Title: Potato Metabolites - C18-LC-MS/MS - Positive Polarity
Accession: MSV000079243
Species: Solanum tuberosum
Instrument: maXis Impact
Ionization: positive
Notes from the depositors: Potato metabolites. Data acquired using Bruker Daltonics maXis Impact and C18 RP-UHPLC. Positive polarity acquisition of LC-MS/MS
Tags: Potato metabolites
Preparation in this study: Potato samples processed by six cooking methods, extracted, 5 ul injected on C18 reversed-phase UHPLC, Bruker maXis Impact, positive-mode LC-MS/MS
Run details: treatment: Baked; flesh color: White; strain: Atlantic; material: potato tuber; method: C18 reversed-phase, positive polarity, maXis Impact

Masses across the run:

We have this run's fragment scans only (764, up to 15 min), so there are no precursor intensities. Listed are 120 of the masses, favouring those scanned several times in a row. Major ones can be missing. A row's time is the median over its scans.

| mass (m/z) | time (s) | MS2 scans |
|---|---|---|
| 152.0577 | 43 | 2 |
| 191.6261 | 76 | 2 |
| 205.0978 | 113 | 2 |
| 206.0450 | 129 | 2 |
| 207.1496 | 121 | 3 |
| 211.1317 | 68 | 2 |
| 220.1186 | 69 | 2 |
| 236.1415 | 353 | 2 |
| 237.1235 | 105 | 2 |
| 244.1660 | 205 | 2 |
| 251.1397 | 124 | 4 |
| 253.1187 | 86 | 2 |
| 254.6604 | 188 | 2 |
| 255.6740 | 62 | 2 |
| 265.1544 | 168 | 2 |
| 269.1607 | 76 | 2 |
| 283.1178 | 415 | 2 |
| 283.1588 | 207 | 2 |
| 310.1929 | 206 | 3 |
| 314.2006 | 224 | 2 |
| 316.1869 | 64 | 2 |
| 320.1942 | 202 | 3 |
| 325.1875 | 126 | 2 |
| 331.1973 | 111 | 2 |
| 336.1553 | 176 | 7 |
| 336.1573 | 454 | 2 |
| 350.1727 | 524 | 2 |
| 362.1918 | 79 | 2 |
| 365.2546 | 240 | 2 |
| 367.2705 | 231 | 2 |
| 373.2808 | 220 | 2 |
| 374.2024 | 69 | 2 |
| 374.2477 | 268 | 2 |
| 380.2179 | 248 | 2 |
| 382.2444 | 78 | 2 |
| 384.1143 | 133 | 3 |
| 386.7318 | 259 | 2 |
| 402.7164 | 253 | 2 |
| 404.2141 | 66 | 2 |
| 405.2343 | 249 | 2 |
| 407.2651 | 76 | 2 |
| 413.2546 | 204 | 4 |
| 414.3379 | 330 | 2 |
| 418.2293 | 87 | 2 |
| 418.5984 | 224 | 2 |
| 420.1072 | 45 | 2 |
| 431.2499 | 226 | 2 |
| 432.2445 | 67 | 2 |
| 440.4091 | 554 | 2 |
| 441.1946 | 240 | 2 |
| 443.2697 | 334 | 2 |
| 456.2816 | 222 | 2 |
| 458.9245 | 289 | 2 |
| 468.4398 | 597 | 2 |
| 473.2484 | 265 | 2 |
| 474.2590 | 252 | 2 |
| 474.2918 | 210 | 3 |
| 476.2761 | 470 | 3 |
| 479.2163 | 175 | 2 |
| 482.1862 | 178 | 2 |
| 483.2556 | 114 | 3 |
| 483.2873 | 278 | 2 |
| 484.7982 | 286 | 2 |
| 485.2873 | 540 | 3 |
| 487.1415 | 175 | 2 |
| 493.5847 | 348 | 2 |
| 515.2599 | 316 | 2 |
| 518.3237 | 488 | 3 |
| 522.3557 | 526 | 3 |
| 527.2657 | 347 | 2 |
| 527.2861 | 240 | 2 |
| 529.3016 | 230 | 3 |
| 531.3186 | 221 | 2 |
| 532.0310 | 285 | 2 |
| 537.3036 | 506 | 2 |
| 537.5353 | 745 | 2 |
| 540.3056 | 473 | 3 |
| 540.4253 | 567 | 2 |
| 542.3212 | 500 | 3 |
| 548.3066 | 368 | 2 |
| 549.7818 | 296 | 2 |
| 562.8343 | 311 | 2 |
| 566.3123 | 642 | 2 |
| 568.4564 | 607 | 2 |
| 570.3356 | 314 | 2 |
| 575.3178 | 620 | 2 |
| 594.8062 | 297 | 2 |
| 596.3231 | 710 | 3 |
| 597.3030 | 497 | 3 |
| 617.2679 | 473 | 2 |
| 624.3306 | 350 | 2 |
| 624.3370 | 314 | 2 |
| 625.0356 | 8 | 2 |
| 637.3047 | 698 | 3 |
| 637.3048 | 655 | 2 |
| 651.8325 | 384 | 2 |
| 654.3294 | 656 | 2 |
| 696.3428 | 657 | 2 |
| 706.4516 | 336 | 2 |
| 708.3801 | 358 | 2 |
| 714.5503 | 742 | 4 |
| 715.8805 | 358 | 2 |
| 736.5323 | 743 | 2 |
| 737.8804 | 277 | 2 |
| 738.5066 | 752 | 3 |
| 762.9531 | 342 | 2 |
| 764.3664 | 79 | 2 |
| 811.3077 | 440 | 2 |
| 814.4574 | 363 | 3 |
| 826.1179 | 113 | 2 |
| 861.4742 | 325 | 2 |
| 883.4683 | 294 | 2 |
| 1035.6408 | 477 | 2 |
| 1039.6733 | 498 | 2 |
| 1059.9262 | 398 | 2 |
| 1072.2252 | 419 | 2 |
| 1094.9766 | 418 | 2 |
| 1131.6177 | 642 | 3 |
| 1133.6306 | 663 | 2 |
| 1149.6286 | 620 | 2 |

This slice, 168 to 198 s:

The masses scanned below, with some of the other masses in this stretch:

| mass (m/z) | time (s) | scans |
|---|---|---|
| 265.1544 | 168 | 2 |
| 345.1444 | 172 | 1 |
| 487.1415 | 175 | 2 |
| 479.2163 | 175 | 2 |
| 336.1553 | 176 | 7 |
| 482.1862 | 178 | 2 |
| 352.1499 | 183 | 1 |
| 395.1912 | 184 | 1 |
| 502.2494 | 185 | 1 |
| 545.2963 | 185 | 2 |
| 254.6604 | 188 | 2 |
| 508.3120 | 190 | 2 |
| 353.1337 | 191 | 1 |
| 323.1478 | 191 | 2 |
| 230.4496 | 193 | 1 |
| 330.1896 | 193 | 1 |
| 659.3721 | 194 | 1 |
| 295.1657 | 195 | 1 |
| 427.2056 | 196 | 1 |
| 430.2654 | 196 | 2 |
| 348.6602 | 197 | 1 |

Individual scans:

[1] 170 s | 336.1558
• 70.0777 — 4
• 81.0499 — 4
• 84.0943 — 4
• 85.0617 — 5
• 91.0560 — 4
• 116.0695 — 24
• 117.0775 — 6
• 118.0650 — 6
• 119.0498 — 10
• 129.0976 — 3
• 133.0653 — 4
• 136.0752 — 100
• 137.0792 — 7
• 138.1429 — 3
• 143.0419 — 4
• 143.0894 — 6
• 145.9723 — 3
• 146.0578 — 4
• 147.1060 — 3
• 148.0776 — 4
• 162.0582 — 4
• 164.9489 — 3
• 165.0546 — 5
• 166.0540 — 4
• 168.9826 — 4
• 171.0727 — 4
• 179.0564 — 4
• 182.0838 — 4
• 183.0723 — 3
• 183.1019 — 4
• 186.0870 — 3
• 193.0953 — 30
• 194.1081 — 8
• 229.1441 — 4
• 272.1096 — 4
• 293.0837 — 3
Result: C16H22N3O5+; most likely C16H21N3O5 as [M+H]+. No structure assigned. This scan alone may not settle the call. Estimated probability 0.73.
Possible structures for C16H21N3O5 [M+H]+ (probability): Gly-Tyr-Pro, NCC(=O)NC(Cc1ccc(O)cc1)C(=O)N1CCCC1C(=O)O 12%; Tyr-Gly-Pro, NC(Cc1ccc(O)cc1)C(=O)NCC(=O)N1CCCC1C(=O)O 5%; none of these 83%
Peak assignments: m/z 183.1019 C10H15O3+; m/z 165.0546 C9H9O3+; m/z 136.0752 C8H10NO+; m/z 133.0653 C9H9O+; m/z 119.0498 C8H7O+; m/z 118.0650 C8H8N+; m/z 116.0695 C5H10NO2+

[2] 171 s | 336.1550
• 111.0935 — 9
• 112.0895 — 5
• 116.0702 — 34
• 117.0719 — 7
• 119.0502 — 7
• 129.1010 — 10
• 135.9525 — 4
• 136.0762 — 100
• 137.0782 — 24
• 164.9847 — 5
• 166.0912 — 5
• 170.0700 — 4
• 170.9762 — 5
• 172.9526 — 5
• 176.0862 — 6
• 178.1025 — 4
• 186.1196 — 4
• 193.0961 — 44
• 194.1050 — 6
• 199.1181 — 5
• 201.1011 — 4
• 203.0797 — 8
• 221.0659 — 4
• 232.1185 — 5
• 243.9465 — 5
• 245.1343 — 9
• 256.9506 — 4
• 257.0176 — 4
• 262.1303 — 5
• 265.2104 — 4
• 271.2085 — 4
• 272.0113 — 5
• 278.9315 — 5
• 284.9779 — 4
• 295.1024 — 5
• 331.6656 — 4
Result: C16H22N3O5+; most likely C16H21N3O5 as [M+H]+. No structure assigned. Estimated probability 0.79.
Possible structures for C16H21N3O5 [M+H]+ (probability): Gly-Tyr-Pro, NCC(=O)NC(Cc1ccc(O)cc1)C(=O)N1CCCC1C(=O)O 17%; Tyr-Gly-Pro, NC(Cc1ccc(O)cc1)C(=O)NCC(=O)N1CCCC1C(=O)O 7%; none of these 76%
Peak assignments: m/z 232.1185 C10H18NO5+; m/z 203.0797 C11H11N2O2+; m/z 201.1011 C12H13N2O+; m/z 193.0961 C10H13N2O2+; m/z 170.0700 C10H8N3+; m/z 136.0762 C8H10NO+; m/z 119.0502 C8H7O+; m/z 116.0702 C5H10NO2+

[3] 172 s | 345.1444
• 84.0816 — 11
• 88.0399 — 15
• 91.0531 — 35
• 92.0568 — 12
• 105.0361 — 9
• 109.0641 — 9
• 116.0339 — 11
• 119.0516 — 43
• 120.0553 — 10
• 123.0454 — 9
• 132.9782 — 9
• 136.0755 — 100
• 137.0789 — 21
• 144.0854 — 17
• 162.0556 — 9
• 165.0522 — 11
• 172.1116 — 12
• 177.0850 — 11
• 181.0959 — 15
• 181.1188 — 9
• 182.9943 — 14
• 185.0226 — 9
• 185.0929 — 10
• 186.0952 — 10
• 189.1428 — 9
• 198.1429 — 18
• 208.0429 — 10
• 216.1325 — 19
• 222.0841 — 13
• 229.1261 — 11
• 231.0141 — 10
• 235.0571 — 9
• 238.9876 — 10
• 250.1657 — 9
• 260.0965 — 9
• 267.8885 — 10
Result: Best ion formula, uncertain: C18H21N2O5+. Estimated probability 0.55.
Possible structures for C18H20N2O5 [M+H]+ (probability): Tyr-Tyr, NC(Cc1ccc(O)cc1)C(=O)NC(Cc1ccc(O)cc1)C(=O)O 23%; NC(Cc1ccc(OC(=O)C(N)Cc2cccc(O)c2)cc1)C(=O)O 6%; none of these 71%
Peak assignments: m/z 185.0929 C8H13N2O3+; m/z 181.0959 C9H13N2O2+; m/z 172.1116 C12H14N+; m/z 162.0556 C9H8NO2+; m/z 136.0755 C8H10NO+; m/z 123.0454 C7H7O2+; m/z 116.0339 C4H6NO3+; m/z 109.0641 C7H9O+; m/z 91.0531 C7H7+; m/z 88.0399 C3H6NO2+; m/z 84.0816 C5H10N+

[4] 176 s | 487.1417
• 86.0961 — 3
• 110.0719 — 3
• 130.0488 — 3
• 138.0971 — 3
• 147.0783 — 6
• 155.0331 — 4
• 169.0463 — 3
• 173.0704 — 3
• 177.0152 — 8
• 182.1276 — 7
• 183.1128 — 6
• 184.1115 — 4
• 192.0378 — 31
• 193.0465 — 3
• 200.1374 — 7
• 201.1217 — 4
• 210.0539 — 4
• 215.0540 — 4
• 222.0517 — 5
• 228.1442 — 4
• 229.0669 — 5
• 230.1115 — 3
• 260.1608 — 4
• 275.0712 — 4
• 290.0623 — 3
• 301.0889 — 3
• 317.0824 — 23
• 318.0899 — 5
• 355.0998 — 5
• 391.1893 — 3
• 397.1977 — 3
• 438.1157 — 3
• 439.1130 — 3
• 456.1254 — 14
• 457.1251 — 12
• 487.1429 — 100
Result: Mass differences fit C5H8O4 to 355.0998. Fragments with one fitting formula: 86.0961 C5H12N+. No confident formula. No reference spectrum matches.

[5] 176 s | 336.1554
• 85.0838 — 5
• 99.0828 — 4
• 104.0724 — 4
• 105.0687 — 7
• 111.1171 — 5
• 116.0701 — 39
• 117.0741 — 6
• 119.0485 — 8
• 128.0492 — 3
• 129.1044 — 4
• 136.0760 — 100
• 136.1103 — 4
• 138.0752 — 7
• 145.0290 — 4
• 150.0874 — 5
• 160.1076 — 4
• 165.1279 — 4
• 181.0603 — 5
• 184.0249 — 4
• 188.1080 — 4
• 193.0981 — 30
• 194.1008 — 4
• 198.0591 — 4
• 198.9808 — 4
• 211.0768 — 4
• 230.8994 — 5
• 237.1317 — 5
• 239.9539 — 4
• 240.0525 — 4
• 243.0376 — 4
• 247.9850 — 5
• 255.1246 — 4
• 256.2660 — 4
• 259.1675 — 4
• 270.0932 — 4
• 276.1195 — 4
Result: C16H22N3O5+; most likely C16H21N3O5 as [M+H]+. No structure assigned. Estimated probability 0.93. Likely class: Carboxylic acids and derivatives. This scan alone may not settle the call.
Possible structures for C16H21N3O5 [M+H]+ (probability): Gly-Tyr-Pro, NCC(=O)NC(Cc1ccc(O)cc1)C(=O)N1CCCC1C(=O)O 38%; Tyr-Gly-Pro, NC(Cc1ccc(O)cc1)C(=O)NCC(=O)N1CCCC1C(=O)O 4%; none of these 58%
Peak assignments: m/z 193.0981 C10H13N2O2+; m/z 188.1080 C12H14NO+; m/z 181.0603 C8H9N2O3+; m/z 160.1076 C6H14N3O2+; m/z 150.0874 C4H12N3O3+; m/z 138.0752 C4H12NO4+; m/z 136.0760 C8H10NO+; m/z 119.0485 C8H7O+; m/z 116.0701 C5H10NO2+; m/z 111.1171 C8H15+; m/z 105.0687 C8H9+

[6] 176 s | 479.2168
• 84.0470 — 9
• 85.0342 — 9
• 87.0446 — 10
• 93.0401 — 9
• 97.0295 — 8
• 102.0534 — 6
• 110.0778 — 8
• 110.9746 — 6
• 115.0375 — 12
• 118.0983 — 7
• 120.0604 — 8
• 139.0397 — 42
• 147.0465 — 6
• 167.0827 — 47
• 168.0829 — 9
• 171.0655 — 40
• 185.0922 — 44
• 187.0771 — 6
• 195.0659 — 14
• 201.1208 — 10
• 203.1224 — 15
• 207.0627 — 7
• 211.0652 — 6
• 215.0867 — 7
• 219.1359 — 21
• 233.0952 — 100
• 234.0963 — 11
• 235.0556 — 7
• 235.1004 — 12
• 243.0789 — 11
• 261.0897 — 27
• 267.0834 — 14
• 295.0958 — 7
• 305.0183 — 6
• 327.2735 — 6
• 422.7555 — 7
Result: Fragments with one fitting formula: 118.0983 C4H12N3O+, 97.0295 C5H5O2+, 87.0446 C4H7O2+. No confident formula. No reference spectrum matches.

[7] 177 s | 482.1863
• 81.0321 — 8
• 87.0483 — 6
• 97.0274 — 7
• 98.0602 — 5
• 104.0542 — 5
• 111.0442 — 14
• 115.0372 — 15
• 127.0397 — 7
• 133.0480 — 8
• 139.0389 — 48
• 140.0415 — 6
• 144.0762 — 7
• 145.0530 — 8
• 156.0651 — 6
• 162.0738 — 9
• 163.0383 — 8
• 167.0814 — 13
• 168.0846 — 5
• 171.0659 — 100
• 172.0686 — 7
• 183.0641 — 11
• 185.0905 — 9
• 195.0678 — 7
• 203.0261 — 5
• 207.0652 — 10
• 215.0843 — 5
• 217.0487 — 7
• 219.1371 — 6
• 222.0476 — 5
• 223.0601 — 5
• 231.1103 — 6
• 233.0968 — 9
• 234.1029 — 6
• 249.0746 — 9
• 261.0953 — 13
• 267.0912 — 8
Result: C19H32NO13+; most likely C19H28O13 as [M+NH4]+. No structure assigned. Another ion of the same compound would help confirm this. Estimated probability 0.87.
Peak assignments: m/z 261.0953 C11H17O7+; m/z 249.0746 C13H13O5+; m/z 233.0968 C17H13O+; m/z 223.0601 C11H11O5+; m/z 219.1371 C14H19O2+; m/z 217.0487 C12H9O4+; m/z 215.0843 C17H11+; m/z 207.0652 C11H11O4+; m/z 183.0641 C9H11O4+; m/z 171.0659 C8H11O4+; m/z 163.0383 C9H7O3+; m/z 156.0651 C7H10NO3+; m/z 139.0389 C7H7O3+; m/z 127.0397 C6H7O3+; m/z 111.0442 C6H7O2+; m/z 97.0274 C5H5O2+; m/z 81.0321 C5H5O+

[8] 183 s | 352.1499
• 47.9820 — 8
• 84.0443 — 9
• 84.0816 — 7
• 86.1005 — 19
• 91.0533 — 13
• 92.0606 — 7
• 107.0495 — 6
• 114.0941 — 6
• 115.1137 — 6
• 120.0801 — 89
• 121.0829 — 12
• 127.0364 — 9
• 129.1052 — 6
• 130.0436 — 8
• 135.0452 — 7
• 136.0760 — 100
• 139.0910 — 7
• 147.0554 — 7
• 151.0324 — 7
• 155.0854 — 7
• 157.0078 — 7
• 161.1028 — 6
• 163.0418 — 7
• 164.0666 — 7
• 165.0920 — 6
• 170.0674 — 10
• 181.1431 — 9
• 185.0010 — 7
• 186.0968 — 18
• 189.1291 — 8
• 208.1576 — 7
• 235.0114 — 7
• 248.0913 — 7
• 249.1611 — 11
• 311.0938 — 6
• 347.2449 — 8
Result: Fragments with one fitting formula: 155.0854 C12H11+, 84.0816 C5H10N+, 84.0443 C4H6NO+. No confident formula. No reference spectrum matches.

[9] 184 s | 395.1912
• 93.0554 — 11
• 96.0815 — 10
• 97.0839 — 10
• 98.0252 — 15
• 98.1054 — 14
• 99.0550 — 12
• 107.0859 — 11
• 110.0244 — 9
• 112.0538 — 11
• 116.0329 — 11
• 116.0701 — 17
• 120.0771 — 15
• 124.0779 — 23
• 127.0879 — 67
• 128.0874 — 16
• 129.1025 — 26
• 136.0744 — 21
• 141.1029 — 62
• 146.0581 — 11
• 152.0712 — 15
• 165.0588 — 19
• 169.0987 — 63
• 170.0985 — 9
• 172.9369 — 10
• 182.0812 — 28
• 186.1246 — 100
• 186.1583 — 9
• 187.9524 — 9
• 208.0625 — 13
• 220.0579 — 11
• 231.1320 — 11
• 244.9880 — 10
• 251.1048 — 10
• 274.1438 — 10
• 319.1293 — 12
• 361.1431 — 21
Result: Tentatively Asn-Val-Tyr, CC(C)C(NC(=O)C(N)CC(N)=O)C(=O)NC(Cc1ccc(O)cc1)C(=O)O or a related isomer (C18H26N4O6, [M+H]+). Estimated probability 0.65.
Peak assignments: m/z 319.1293 C16H19N2O5+; m/z 274.1438 C16H20NO3+; m/z 231.1320 C10H19N2O4+; m/z 220.0579 C6H10N3O6+; m/z 186.1246 C8H16N3O2+; m/z 182.0812 C9H12NO3+; m/z 152.0712 C8H10NO2+; m/z 141.1029 C7H13N2O+; m/z 127.0879 C6H11N2O+; m/z 116.0701 C5H10NO2+; m/z 110.0244 C5H4NO2+; m/z 107.0859 C8H11+; m/z 99.0550 C4H7N2O+; m/z 96.0815 C6H10N+; m/z 93.0554 C3H9O3+

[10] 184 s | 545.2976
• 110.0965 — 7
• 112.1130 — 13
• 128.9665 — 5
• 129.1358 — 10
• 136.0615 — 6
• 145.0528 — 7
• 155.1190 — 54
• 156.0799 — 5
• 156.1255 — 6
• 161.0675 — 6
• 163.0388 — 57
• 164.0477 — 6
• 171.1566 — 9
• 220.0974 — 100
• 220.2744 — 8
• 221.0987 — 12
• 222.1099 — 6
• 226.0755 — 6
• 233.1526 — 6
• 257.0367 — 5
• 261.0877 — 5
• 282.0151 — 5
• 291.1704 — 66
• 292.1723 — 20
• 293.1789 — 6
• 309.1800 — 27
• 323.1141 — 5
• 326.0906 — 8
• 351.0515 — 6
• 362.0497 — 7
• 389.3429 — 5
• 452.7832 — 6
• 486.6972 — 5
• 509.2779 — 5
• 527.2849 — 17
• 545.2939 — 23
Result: Mass differences fit H2O to 527.2849. Fragments with one fitting formula: 155.1190 C8H15N2O+, 112.1130 C7H14N+, 110.0965 C7H12N+. Ranked ion formulas (unconfirmed): C28H41N4O7+, score 0.12. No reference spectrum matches.

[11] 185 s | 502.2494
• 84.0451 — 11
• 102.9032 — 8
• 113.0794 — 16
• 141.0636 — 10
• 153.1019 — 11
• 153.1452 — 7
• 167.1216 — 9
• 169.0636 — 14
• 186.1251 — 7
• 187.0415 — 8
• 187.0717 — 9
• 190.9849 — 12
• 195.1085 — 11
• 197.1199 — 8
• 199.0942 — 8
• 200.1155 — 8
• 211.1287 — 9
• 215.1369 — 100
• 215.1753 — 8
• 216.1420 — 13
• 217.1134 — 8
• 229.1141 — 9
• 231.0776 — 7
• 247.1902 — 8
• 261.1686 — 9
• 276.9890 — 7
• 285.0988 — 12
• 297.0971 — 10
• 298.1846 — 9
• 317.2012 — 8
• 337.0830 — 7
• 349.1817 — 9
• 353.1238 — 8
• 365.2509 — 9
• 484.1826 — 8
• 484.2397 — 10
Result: Mass differences fit H2O to 484.2397. Fragments with one fitting formula: 84.0451 C4H6NO+. No confident formula. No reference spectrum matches.

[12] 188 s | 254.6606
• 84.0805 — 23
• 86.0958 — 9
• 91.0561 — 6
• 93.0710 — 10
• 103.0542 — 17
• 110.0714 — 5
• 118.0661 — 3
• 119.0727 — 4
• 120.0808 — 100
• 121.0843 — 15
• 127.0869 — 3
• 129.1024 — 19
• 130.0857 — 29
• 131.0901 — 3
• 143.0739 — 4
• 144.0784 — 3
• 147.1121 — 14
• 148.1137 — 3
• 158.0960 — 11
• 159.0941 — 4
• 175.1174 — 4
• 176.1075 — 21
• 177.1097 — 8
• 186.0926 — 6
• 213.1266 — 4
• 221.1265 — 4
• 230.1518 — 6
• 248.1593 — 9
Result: No confident formula. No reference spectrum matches.

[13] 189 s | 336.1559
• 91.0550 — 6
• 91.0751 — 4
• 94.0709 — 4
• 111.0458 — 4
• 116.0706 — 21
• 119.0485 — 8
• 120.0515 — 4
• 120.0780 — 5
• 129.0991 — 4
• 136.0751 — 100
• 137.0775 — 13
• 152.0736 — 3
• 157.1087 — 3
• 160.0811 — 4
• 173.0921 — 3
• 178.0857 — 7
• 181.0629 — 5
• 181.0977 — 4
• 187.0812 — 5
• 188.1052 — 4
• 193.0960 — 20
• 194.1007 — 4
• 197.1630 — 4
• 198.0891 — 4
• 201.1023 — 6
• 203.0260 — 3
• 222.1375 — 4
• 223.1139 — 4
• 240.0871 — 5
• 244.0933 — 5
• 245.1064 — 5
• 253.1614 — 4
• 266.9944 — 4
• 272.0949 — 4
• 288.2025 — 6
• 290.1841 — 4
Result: C16H22N3O5+; most likely C16H21N3O5 as [M+H]+. No structure assigned. Estimated probability 0.93. Likely class: Carboxylic acids and derivatives. This scan alone may not settle the call.
Possible structures for C16H21N3O5 [M+H]+ (probability): Gly-Tyr-Pro, NCC(=O)NC(Cc1ccc(O)cc1)C(=O)N1CCCC1C(=O)O 38%; Tyr-Gly-Pro, NC(Cc1ccc(O)cc1)C(=O)NCC(=O)N1CCCC1C(=O)O 4%; none of these 58%
Peak assignments: m/z 244.0933 C9H14N3O5+; m/z 240.0871 C11H14NO5+; m/z 201.1023 C12H13N2O+; m/z 193.0960 C10H13N2O2+; m/z 181.0977 C9H13N2O2+; m/z 178.0857 C10H12NO2+; m/z 136.0751 C8H10NO+; m/z 119.0485 C8H7O+; m/z 116.0706 C5H10NO2+; m/z 91.0751 C4H11O2+; m/z 91.0550 C7H7+

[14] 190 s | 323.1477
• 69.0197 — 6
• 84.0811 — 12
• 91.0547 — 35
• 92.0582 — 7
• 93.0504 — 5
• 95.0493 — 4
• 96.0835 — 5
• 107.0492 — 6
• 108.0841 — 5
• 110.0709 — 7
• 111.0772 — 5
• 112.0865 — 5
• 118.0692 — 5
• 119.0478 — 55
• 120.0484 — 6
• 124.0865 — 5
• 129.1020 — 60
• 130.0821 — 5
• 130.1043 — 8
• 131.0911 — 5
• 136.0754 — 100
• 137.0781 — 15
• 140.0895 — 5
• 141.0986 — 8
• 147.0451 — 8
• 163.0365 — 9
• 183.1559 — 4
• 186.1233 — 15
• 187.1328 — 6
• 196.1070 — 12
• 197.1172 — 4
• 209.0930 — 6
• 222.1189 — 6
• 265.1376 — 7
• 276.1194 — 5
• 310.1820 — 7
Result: Fragments with one fitting formula: 91.0547 C7H7+, 84.0811 C5H10N+. No confident formula. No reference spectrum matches.

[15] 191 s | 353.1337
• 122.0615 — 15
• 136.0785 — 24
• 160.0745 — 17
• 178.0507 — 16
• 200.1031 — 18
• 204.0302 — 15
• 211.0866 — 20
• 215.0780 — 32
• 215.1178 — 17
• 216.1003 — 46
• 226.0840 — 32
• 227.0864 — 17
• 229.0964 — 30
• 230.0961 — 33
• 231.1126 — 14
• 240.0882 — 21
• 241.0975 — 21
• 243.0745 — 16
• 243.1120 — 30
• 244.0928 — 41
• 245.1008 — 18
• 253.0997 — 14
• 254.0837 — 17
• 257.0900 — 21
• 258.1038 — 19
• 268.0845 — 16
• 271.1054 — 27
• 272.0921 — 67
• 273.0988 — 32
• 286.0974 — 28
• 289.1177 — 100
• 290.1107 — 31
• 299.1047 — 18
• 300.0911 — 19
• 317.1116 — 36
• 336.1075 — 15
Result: Mass differences fit NH3 to 336.1075, 2 H2O to 317.1116, CH2O2 + H2O to 289.1177. No confident formula. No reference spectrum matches.

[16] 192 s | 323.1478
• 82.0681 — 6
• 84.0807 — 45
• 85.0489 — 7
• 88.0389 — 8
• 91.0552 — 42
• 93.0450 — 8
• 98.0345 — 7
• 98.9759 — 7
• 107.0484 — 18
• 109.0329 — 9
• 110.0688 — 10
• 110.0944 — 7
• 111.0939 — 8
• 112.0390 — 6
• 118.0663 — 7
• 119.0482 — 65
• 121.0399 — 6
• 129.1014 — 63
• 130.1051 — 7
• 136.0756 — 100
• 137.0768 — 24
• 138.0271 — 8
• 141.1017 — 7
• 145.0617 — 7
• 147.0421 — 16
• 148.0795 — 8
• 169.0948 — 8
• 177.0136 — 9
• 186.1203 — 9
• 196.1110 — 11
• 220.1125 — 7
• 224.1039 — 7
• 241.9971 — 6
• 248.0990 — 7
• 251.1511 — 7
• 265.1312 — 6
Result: Fragments with one fitting formula: 118.0663 C8H8N+, 91.0552 C7H7+, 88.0389 C3H6NO2+, 84.0807 C5H10N+. No confident formula. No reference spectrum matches.

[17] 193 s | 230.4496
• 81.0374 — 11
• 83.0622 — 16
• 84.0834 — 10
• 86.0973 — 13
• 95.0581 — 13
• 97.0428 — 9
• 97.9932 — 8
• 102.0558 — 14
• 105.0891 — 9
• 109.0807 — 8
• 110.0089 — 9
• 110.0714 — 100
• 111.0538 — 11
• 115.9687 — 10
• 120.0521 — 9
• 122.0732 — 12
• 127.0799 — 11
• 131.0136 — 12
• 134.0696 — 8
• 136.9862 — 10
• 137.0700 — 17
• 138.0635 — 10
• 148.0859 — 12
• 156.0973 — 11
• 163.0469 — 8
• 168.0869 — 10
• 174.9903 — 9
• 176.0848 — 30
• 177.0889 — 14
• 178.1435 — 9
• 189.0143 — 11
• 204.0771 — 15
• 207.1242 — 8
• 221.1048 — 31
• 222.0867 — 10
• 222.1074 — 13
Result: No confident formula. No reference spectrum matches.

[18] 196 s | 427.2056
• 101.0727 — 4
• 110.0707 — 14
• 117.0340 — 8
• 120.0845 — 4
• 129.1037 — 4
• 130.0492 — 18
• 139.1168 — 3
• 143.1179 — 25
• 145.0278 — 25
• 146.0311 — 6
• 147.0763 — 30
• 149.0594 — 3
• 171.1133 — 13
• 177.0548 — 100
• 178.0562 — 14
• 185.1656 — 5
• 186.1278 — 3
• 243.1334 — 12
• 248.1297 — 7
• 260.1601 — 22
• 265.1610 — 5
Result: No confident formula. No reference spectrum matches.

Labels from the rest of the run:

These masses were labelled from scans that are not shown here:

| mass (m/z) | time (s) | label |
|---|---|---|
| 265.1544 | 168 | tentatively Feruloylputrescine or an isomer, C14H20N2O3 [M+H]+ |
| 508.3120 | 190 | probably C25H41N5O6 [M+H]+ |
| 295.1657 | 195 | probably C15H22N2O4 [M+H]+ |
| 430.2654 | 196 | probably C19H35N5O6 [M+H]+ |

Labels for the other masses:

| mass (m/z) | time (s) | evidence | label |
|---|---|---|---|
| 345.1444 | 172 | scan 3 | tentatively C18H21N2O5+ |
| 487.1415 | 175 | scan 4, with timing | probably [M+Na]+ of the molecule that gives 482.1862 (C19H28O13) |
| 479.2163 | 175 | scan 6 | unknown |
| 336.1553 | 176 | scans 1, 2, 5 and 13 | probably C16H21N3O5 [M+H]+ |
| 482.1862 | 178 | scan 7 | probably C19H28O13 [M+NH4]+ |
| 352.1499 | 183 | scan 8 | unknown |
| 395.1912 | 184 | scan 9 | tentatively Asn-Val-Tyr or an isomer, C18H26N4O6 [M+H]+ |
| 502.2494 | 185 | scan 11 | unknown |
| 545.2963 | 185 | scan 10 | unknown |
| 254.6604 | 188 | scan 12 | unknown |
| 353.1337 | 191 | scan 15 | unknown |
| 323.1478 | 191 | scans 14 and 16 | unknown |
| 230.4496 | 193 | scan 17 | unknown |
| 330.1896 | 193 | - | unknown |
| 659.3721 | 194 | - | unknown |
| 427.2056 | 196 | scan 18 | unknown |
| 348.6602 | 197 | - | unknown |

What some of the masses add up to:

- At 178 s, 2 masses probably come from one molecule, C19H28O13: 482.1862 [M+NH4]+ and 487.1415 [M+Na]+.